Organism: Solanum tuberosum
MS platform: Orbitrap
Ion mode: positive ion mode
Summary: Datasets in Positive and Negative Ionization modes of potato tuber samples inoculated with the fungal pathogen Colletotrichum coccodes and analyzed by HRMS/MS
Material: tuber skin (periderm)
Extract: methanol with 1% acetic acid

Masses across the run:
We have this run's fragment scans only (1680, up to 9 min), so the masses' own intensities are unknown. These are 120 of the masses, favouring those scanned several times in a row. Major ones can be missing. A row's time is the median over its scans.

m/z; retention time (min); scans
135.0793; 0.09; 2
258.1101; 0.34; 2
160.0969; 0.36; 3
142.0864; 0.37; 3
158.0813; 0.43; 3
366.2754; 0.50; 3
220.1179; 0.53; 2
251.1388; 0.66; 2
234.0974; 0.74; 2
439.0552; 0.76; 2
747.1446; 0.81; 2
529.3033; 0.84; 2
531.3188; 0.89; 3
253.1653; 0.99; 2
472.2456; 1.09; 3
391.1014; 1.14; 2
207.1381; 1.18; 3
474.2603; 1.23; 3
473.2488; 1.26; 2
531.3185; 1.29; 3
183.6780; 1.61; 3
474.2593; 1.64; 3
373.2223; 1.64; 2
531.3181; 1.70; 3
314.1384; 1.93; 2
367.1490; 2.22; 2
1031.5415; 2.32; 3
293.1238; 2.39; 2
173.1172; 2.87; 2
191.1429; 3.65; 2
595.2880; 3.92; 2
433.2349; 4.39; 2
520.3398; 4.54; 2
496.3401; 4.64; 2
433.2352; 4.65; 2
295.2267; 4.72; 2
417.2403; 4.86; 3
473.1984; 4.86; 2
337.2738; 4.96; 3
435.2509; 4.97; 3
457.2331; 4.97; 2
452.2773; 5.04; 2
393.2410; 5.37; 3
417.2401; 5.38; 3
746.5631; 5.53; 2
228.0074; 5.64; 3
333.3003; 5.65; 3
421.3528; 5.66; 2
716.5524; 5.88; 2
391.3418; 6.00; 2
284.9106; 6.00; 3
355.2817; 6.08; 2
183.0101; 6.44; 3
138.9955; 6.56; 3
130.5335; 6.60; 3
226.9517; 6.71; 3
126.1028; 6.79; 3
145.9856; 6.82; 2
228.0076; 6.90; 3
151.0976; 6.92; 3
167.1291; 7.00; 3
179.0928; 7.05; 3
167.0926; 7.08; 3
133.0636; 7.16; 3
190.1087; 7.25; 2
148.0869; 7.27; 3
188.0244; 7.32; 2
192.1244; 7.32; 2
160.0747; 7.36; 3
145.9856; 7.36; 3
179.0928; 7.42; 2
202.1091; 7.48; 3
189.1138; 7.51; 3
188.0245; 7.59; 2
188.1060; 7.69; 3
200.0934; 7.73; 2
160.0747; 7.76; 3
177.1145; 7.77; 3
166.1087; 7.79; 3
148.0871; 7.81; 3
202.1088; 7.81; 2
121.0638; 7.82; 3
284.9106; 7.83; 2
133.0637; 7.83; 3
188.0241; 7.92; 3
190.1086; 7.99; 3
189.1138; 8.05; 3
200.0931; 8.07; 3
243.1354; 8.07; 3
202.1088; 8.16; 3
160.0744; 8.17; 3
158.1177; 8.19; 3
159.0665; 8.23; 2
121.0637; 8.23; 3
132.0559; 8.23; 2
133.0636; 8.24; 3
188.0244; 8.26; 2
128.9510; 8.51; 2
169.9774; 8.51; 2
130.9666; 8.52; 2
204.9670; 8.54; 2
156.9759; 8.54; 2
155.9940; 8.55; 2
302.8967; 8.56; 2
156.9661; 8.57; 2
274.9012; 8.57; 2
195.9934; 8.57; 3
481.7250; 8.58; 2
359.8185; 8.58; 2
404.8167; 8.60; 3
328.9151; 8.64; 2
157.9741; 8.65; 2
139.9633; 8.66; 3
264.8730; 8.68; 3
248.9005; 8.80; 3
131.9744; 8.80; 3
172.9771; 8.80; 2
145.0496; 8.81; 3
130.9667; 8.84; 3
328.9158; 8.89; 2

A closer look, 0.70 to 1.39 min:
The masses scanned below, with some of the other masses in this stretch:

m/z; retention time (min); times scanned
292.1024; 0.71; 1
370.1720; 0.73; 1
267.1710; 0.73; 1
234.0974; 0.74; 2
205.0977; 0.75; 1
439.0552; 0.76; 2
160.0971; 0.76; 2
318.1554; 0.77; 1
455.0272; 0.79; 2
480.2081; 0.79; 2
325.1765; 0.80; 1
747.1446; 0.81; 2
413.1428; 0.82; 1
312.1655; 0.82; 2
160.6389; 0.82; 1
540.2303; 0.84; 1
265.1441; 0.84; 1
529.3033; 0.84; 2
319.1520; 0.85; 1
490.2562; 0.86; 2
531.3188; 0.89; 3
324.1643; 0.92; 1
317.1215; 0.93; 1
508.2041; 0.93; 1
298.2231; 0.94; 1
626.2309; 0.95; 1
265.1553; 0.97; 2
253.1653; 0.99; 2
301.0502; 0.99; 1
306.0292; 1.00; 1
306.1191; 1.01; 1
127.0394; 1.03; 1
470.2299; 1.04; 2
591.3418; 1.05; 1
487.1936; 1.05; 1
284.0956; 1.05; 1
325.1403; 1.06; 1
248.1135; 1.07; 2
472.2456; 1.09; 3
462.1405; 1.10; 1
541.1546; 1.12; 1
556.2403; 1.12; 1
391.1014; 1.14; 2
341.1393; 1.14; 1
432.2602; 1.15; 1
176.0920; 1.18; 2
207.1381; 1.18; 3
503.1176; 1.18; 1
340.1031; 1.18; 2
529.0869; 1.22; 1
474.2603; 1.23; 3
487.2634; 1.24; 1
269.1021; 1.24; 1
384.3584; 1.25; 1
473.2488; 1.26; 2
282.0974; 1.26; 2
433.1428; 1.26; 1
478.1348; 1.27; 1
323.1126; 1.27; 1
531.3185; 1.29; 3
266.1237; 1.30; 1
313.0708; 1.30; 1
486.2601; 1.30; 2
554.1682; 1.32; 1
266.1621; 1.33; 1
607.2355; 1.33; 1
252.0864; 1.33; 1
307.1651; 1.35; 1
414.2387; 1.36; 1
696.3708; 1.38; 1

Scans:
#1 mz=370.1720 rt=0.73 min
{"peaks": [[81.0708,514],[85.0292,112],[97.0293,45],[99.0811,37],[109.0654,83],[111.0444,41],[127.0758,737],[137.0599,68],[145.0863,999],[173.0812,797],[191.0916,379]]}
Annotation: Assigned product ions: 173.0812 C8H13O4+, 145.0863 C7H13O3+, 127.0758 C7H11O2+, 81.0708 C6H9+. C14H28NO10+; most likely C14H24O10 as [M+NH4]+. No structure assigned.

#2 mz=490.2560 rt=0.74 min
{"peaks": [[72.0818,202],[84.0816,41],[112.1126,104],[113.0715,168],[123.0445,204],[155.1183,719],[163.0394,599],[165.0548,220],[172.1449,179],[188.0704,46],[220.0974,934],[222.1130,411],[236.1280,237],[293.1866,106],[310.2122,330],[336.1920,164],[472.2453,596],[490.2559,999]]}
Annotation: Peaks explained: 220.0974 C12H14NO3+, 163.0394 C9H7O3+, 155.1183 C8H15N2O+. C25H36N3O7+; most likely C25H35N3O7 as [M+H]+. No structure assigned. Class: Phenols.
Ranked candidates for C25H35N3O7 [M+H]+:
- O=C(CCc1ccc(O)c(O)c1)NCCCCNCCCNC(=O)CC(O)c1ccc(O)c(O)c1 (in silico): 0.14
- O=C(CCc1ccc(O)c(O)c1)NCCCNCCCCNC(=O)CC(O)c1ccc(O)c(O)c1 (in silico): 0.03
- none of these: 0.83

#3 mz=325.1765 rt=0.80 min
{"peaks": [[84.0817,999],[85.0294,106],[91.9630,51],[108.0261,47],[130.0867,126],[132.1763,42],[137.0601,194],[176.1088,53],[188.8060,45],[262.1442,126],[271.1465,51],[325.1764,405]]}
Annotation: Fragments: 262.1442 C15H20NO3+, 137.0601 C8H9O2+, 130.0867 C6H12NO2+, 84.0817 C5H10N+. C16H25N2O5+; most likely C16H24N2O5 as [M+H]+. No structure assigned.
Ranked candidates for C16H24N2O5 [M+H]+:
- COc1cc(CCC(=O)NCCCCC(N)C(=O)O)ccc1O (in silico): 0.07
- COc1cc(CCC(=O)NC(CCCCN)C(=O)O)ccc1O (in silico): 0.05
- none of these: 0.88

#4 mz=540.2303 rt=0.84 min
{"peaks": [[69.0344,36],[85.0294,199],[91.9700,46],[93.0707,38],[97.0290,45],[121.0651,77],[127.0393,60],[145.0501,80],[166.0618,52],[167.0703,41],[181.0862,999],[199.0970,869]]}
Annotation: Assigned product ions: 199.0970 C10H15O4+, 181.0862 C10H13O3+, 85.0294 C4H5O2+. C22H38NO14+; most likely C22H34O14 as [M+NH4]+. No structure assigned.
Ranked candidates for C22H34O14 [M+NH4]+:
- CC1CCC2C(C(=O)OC3OC(CO)C(O)C(O)C3O)=COC(OC3OC(CO)C(O)C(O)C3O)C12: 0.16
- CC1CCC2C(C(=O)O)=COC(OC3OC(COC4OC(CO)C(O)C(O)C4O)C(O)C(O)C3O)C12: 0.11
- none of these: 0.73

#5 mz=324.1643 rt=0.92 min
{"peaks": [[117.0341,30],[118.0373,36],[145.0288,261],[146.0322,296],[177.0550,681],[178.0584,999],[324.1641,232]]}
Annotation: C16H23N2O5+; most likely C16H22N2O5 as [M+H]+. No structure assigned. What was isolated is the M+1 isotope of that ion.

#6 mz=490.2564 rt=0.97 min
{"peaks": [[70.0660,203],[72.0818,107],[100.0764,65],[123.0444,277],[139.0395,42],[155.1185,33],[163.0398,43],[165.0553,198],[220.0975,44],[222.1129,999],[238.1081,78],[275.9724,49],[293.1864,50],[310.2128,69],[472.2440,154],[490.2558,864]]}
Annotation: Assigned product ions: 222.1129 C12H16NO3+, 165.0553 C9H9O3+, 123.0444 C7H7O2+, 70.0660 C4H8N+. C25H36N3O7+; most likely C25H35N3O7 as [M+H]+. No structure assigned. Class: Phenols.

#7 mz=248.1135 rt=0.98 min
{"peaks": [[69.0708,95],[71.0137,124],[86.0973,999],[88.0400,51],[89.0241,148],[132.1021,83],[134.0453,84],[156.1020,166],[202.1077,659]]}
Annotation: Fragments: 202.1077 C9H16NO4+, 89.0241 C3H5O3+, 86.0973 C5H12N+, 71.0137 C3H3O2+. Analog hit: 2-(3-carboxypropanoylamino)-3-methylpentanoic acid | CCC(C)C(N=C(O)CCC(=O)O)C(=O)O | [M+H]+ | delta +15.9949 | +O. Likely C10H17NO6, observed as [M+H]+. Treat the relationship as a lead only.

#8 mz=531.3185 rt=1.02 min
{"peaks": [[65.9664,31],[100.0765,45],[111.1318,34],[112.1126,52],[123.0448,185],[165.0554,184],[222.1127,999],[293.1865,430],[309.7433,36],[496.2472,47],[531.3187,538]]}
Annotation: Putatively Kukoamine A (C28H42N4O6, [M+H]+): C(CCNCCCNC(=O)CCc1ccc(O)c(O)c1)CNCCCNC(=O)CCc1ccc(O)c(O)c1 Alternative with the same formula: Kukoamine B (NCCCN(CCCCNCCCNC(=O)CCc1ccc(O)c(O)c1)C(=O)CCc1ccc(O)c(O)c1).

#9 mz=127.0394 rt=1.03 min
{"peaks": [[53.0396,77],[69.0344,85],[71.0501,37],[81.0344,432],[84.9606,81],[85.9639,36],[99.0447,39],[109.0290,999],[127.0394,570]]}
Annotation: Assigned ions: 109.0290 C6H5O2+, 81.0344 C5H5O+, 69.0344 C4H5O+, 53.0396 C4H5+. Ion formula C6H7O3+; adduct and structure open.

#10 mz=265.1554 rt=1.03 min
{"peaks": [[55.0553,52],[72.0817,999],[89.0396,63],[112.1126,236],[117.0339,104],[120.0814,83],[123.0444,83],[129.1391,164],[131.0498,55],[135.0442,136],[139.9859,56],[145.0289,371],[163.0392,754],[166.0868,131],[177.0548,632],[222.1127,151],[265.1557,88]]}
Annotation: Assigned product ions: 177.0548 C10H9O3+, 163.0392 C9H7O3+, 145.0289 C9H5O2+, 72.0817 C4H10N+. C14H21N2O3+; most likely C14H20N2O3 as [M+H]+. No structure assigned.
Ranked candidates for C14H20N2O3 [M+H]+:
- Feruloylputrescine, COc1cc(C=CC(=O)NCCCCN)ccc1O: 0.32
- N-(5-aminopentyl)-3-(3,4-dihydroxyphenyl)prop-2-enamide, NCCCCCNC(=O)C=Cc1ccc(O)c(O)c1 (in silico): 0.11
- COc1ccc(C=CC(=O)NCCCCN)cc1O: 0.08
- none of these: 0.49

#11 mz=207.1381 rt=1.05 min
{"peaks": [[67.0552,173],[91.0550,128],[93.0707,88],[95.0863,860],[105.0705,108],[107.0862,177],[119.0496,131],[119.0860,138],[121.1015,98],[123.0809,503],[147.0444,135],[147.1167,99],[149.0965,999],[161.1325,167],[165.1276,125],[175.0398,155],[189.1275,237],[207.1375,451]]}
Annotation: Assigned ions: 189.1275 C13H17O+, 149.0965 C10H13O+, 123.0809 C8H11O+, 95.0863 C7H11+. Ion formula C13H19O2+; adduct and structure open.

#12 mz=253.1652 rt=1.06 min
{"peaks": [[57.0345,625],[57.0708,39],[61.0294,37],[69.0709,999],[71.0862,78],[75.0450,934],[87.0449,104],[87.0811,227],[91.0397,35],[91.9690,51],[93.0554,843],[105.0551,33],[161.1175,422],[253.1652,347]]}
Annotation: Assigned product ions: 93.0554 C3H9O3+, 75.0450 C3H7O2+, 69.0709 C5H9+, 57.0345 C3H5O+. C11H25O6+; most likely C11H24O6 as [M+H]+. No structure assigned. Class: Glycerolipids.
Ranked candidates for C11H24O6 [M+H]+:
- CC(C)(COCC(O)CO)COCC(O)CO: 0.18
- 3-[5-(2,3-dihydroxypropoxy)pentoxy]propane-1,2-diol, OCC(O)COCCCCCOCC(O)CO: 0.13
- 3-[2-(2,3-dihydroxypropoxymethyl)butoxy]propane-1,2-diol, CCC(COCC(O)CO)COCC(O)CO: 0.07
- none of these: 0.62

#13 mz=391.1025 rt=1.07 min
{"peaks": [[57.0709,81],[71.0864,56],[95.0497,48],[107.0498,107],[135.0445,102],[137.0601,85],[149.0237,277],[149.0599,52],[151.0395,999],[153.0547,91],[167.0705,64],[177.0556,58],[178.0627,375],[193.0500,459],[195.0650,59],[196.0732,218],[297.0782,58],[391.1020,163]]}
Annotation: Peaks explained: 193.0500 C10H9O4+, 151.0395 C8H7O3+, 149.0237 C8H5O3+, 107.0498 C7H7O+. Tentative composition C19H19O9+.

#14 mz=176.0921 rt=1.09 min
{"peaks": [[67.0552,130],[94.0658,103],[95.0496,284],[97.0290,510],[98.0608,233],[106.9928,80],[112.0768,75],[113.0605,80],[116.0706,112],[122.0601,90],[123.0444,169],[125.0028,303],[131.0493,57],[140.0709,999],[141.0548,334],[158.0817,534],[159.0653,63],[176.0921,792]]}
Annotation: C7H14NO4+; most likely C7H13NO4 as [M+H]+. No structure assigned.
Ranked candidates for C7H13NO4 [M+H]+:
- Calistegin B2, OC1C2CCC(O)(N2)C(O)C1O: 0.07
- 3,5-dihydroxy-7-iminoheptanoic acid, N=CCC(O)CC(O)CC(=O)O: 0.06
- none of these: 0.87

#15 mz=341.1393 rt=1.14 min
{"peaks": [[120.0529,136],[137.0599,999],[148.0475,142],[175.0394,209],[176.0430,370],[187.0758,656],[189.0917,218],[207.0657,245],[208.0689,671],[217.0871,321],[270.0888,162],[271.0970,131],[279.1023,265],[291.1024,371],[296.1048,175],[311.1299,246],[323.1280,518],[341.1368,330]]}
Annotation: Mass differences fit CH2O to 311.1299. Fragments: 323.1280 C20H19O4+, 291.1024 C19H15O3+, 187.0758 C12H11O2+, 137.0599 C8H9O2+. [M+H-H2O]+ of C20H22O6; best candidate, uncertain: pinoresinol, COc1cc(C2OCC3C(c4ccc(O)c(OC)c4)OCC23)ccc1O.
Ranked candidates for C20H22O6 [M+H-H2O]+:
- pinoresinol, COc1cc(C2OCC3C(c4ccc(O)c(OC)c4)OCC23)ccc1O: 0.69
- COc1cc(C2c3cc(O)c(OC)cc3CC3C(O)OCC23)ccc1O: 0.08
- COc1cc(C2c3cc(O)c(OC)cc3C(O)C3COCC23)ccc1O: 0.07
- none of these: 0.16

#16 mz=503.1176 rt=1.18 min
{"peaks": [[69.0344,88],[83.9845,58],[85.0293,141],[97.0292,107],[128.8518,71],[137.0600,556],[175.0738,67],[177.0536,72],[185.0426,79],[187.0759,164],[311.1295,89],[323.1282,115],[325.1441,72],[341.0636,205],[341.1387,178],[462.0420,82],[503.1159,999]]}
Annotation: Fragment formulas: 341.0636 C16H14NaO7+, 323.1282 C20H19O4+, 187.0759 C12H11O2+, 137.0600 C8H9O2+, 97.0292 C5H5O2+, 85.0293 C4H5O2+. C22H24NaO12+; most likely C22H24O12 as [M+Na]+. No structure assigned.

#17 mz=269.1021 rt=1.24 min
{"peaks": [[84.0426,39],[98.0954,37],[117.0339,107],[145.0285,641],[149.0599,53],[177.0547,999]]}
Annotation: Peaks explained: 177.0547 C10H9O3+, 145.0285 C9H5O2+. Tentatively 1-feruloyl-glycerol, COc1cc(C=CC(=O)OCC(O)CO)ccc1O or a related isomer (C13H16O6, [M+H]+).
Ranked candidates for C13H16O6 [M+H]+:
- 1-feruloyl-glycerol, COc1cc(C=CC(=O)OCC(O)CO)ccc1O: 0.42
- none of these: 0.58

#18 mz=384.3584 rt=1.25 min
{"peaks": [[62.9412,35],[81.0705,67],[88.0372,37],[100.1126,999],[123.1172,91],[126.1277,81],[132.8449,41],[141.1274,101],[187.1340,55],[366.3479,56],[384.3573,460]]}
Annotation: Ion C22H46N3O2+; neutral C22H45N3O2, RDBE 2; structure open.

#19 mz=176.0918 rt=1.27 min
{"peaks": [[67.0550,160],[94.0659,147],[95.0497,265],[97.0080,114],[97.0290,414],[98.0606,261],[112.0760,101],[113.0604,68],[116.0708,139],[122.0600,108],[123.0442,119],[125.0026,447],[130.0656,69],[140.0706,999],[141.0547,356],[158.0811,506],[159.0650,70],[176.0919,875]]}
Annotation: Mass differences fit H2O to 158.0811, H2O + NH3 to 141.0547, 2 H2O to 140.0706, C2H4O2 to 116.0708. Assigned product ions: 158.0811 C7H12NO3+, 141.0547 C7H9O3+, 140.0706 C7H10NO2+, 97.0290 C5H5O2+. C7H14NO4+; most likely C7H13NO4 as [M+H]+. No structure assigned.
Ranked candidates for C7H13NO4 [M+H]+:
- Calistegin B2, OC1C2CCC(O)(N2)C(O)C1O: 0.07
- 3,5-dihydroxy-7-iminoheptanoic acid, N=CCC(O)CC(O)CC(=O)O: 0.06
- none of these: 0.87

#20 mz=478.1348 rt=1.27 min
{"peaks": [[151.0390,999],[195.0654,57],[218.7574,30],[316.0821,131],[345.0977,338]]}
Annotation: Mass differences fit C6H10O5 to 316.0821. Assigned product ions: 345.0977 C18H17O7+, 316.0821 C16H14NO6+, 151.0390 C8H7O3+. Tentative composition C22H24NO11+.

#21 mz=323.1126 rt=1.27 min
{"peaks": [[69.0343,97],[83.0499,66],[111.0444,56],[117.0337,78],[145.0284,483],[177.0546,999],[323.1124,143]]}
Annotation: Mass differences fit C6H10O4 to 177.0546. Assigned ions: 177.0546 C10H9O3+, 145.0284 C9H5O2+, 117.0337 C8H5O+, 69.0343 C4H5O+. Tentatively COc1cc(C=CC(=O)OC2C(C)OC(O)C(O)C2O)ccc1O or a related isomer (C16H20O8, [M+H-H2O]+).
Ranked candidates for C16H20O8 [M+H-H2O]+:
- COc1cc(C=CC(=O)OC2C(C)OC(O)C(O)C2O)ccc1O: 0.40
- COc1cc(C=CC(=O)OC2C(O)C(C)OC(O)C2O)ccc1O: 0.06
- COc1cc(C=CC(=O)OC2C(O)OC(C)C(O)C2O)ccc1O: 0.06
- none of these: 0.48

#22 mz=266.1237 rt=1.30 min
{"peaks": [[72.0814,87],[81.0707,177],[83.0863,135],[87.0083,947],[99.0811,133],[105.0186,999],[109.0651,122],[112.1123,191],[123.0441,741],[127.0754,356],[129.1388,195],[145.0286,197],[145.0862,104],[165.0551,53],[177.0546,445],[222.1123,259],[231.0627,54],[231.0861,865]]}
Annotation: Mass differences fit H2O + NH3 to 231.0861. Fragment formulas: 231.0861 C10H15O6+, 123.0441 C7H7O2+, 105.0186 C3H5O4+, 87.0083 C3H3O3+. C10H20NO7+; most likely C10H16O7 as [M+NH4]+. No structure assigned.

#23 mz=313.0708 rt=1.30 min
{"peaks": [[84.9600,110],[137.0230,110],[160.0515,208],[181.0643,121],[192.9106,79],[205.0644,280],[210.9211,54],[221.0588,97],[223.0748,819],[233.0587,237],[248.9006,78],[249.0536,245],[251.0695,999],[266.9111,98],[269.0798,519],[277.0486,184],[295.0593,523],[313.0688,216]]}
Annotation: Tentative composition C17H13O6+. Possibly formed in the source.

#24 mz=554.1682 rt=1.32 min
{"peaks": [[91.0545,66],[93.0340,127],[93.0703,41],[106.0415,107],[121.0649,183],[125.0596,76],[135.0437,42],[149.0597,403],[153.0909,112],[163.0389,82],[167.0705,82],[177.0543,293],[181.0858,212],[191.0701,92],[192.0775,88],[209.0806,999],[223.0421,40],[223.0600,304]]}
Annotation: Low-mass fragments fit 93.0340 C6H5O+, 91.0545 C7H7+. Tentative formulas, best first: C28H28NO11+ 0.13.

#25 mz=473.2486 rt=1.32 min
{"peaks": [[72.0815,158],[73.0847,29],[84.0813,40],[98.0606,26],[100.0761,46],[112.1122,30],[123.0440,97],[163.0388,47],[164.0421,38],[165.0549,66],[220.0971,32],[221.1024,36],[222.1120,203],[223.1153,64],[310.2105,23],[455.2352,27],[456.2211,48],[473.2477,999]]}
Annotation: [M+H]+ of C25H33N3O6; best candidate, uncertain: O=C(C=Cc1ccc(O)c(O)c1)NCCCCNCCCNC(=O)CCc1ccc(O)c(O)c1. What was isolated is the M+1 isotope of that ion.

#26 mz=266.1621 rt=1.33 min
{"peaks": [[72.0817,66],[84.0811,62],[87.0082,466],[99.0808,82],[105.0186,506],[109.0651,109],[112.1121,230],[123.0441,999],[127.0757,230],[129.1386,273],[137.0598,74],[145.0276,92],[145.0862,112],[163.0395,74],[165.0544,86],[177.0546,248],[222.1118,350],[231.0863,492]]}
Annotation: Low-mass fragments fit 129.1386 C7H17N2+, 112.1121 C7H14N+, 105.0186 C3H5O4+, 99.0808 C6H11O+, 72.0817 C4H10N+.

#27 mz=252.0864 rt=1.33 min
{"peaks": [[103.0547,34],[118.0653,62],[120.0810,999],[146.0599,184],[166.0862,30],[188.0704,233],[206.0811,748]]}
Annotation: Mass differences fit CH2O2 to 206.0811, CH2O2 + H2O to 188.0704. Fragments: 206.0811 C11H12NO3+, 188.0704 C11H10NO2+, 146.0599 C9H8NO+, 120.0810 C8H10N+, 118.0653 C8H8N+. [M+H]+ of C12H13NO5, probably n-carboxyacetyl-d-phenylalanine, O=C(O)CC(=O)NC(Cc1ccccc1)C(=O)O.
Ranked candidates for C12H13NO5 [M+H]+:
- n-carboxyacetyl-d-phenylalanine, O=C(O)CC(=O)NC(Cc1ccccc1)C(=O)O: 0.75
- none of these: 0.25

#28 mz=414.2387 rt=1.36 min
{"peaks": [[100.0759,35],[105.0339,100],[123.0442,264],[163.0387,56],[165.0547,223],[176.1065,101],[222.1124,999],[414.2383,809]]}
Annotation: Assigned ions: 222.1124 C12H16NO3+, 123.0442 C7H7O2+. C23H32N3O4+; most likely C23H31N3O4 as [M+H]+. No structure assigned.
Ranked candidates for C23H31N3O4 [M+H]+:
- O=C(CCc1ccc(O)c(O)c1)NCCCNCCCCNC(=O)c1ccccc1 (in silico): 0.20
- none of these: 0.80

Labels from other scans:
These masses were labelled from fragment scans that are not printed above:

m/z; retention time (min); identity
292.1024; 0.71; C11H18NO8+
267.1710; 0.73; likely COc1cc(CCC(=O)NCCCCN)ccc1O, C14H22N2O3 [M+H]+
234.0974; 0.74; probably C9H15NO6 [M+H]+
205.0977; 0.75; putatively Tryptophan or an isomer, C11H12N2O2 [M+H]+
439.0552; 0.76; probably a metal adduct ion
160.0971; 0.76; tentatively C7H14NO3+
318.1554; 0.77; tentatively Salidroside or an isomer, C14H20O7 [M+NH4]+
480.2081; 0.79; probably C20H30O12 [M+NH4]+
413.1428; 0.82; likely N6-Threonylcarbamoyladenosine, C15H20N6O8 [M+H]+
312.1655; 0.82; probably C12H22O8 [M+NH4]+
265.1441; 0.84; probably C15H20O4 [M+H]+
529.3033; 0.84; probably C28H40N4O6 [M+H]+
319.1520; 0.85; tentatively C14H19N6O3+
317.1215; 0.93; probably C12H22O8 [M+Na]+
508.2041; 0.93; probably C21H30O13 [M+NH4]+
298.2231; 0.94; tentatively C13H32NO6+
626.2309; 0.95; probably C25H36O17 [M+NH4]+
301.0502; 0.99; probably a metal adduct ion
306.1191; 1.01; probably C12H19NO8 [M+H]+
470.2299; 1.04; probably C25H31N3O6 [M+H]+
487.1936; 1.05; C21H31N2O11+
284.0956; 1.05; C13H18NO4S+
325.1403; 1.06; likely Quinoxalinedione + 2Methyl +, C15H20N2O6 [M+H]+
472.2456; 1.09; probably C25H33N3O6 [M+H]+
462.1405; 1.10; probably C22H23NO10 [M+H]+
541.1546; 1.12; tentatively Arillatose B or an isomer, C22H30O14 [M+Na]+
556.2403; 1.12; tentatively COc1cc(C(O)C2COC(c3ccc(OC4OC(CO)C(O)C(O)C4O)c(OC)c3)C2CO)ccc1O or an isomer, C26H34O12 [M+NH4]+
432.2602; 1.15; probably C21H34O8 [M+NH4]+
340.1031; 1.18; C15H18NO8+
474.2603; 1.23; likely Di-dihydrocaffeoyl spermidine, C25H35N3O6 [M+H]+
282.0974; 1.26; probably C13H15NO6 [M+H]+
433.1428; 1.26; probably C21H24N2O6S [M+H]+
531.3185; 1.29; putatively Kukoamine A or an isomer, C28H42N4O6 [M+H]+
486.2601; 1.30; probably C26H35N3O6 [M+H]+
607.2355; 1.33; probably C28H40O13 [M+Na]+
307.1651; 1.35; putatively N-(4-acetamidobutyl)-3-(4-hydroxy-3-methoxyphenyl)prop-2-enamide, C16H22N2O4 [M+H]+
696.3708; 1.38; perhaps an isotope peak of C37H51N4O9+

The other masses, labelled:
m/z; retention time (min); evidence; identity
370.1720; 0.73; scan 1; probably C14H24O10 [M+NH4]+
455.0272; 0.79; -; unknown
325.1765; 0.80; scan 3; probably C16H24N2O5 [M+H]+
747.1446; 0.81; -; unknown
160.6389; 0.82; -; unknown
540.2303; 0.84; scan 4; probably C22H34O14 [M+NH4]+
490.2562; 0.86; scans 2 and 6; probably C25H35N3O7 [M+H]+
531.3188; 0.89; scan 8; putatively Kukoamine A or an isomer, C28H42N4O6 [M+H]+
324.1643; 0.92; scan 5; perhaps an isotope peak of C16H23N2O5+
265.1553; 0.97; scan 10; probably C14H20N2O3 [M+H]+
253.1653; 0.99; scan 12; probably C11H24O6 [M+H]+
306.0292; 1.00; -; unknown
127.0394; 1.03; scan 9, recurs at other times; C6H7O3+ (perhaps background, or a peak's tail)
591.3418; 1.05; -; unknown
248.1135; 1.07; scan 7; probably C10H17NO6 [M+H]+
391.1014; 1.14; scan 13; tentatively C19H19O9+
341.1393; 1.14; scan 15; tentatively pinoresinol, C20H22O6 [M+H-H2O]+
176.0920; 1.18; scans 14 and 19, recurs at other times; probably C7H13NO4 [M+H]+ (perhaps background, or a peak's tail)
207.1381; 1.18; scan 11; C13H19O2+
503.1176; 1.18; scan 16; probably C22H24O12 [M+Na]+
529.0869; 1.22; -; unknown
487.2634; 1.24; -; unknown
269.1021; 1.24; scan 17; tentatively 1-feruloyl-glycerol or an isomer, C13H16O6 [M+H]+
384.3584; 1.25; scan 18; C22H46N3O2+
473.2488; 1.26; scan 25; perhaps an isotope peak of C25H34N3O6+
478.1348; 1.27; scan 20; tentatively C22H24NO11+
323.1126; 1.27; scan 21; tentatively COc1cc(C=CC(=O)OC2C(C)OC(O)C(O)C2O)ccc1O or an isomer, C16H20O8 [M+H-H2O]+
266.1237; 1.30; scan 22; probably C10H16O7 [M+NH4]+
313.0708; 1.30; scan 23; tentatively C17H13O6+
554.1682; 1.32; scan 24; unknown
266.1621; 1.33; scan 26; unknown
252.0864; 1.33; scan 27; likely n-carboxyacetyl-d-phenylalanine, C12H13NO5 [M+H]+
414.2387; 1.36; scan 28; probably C23H31N3O4 [M+H]+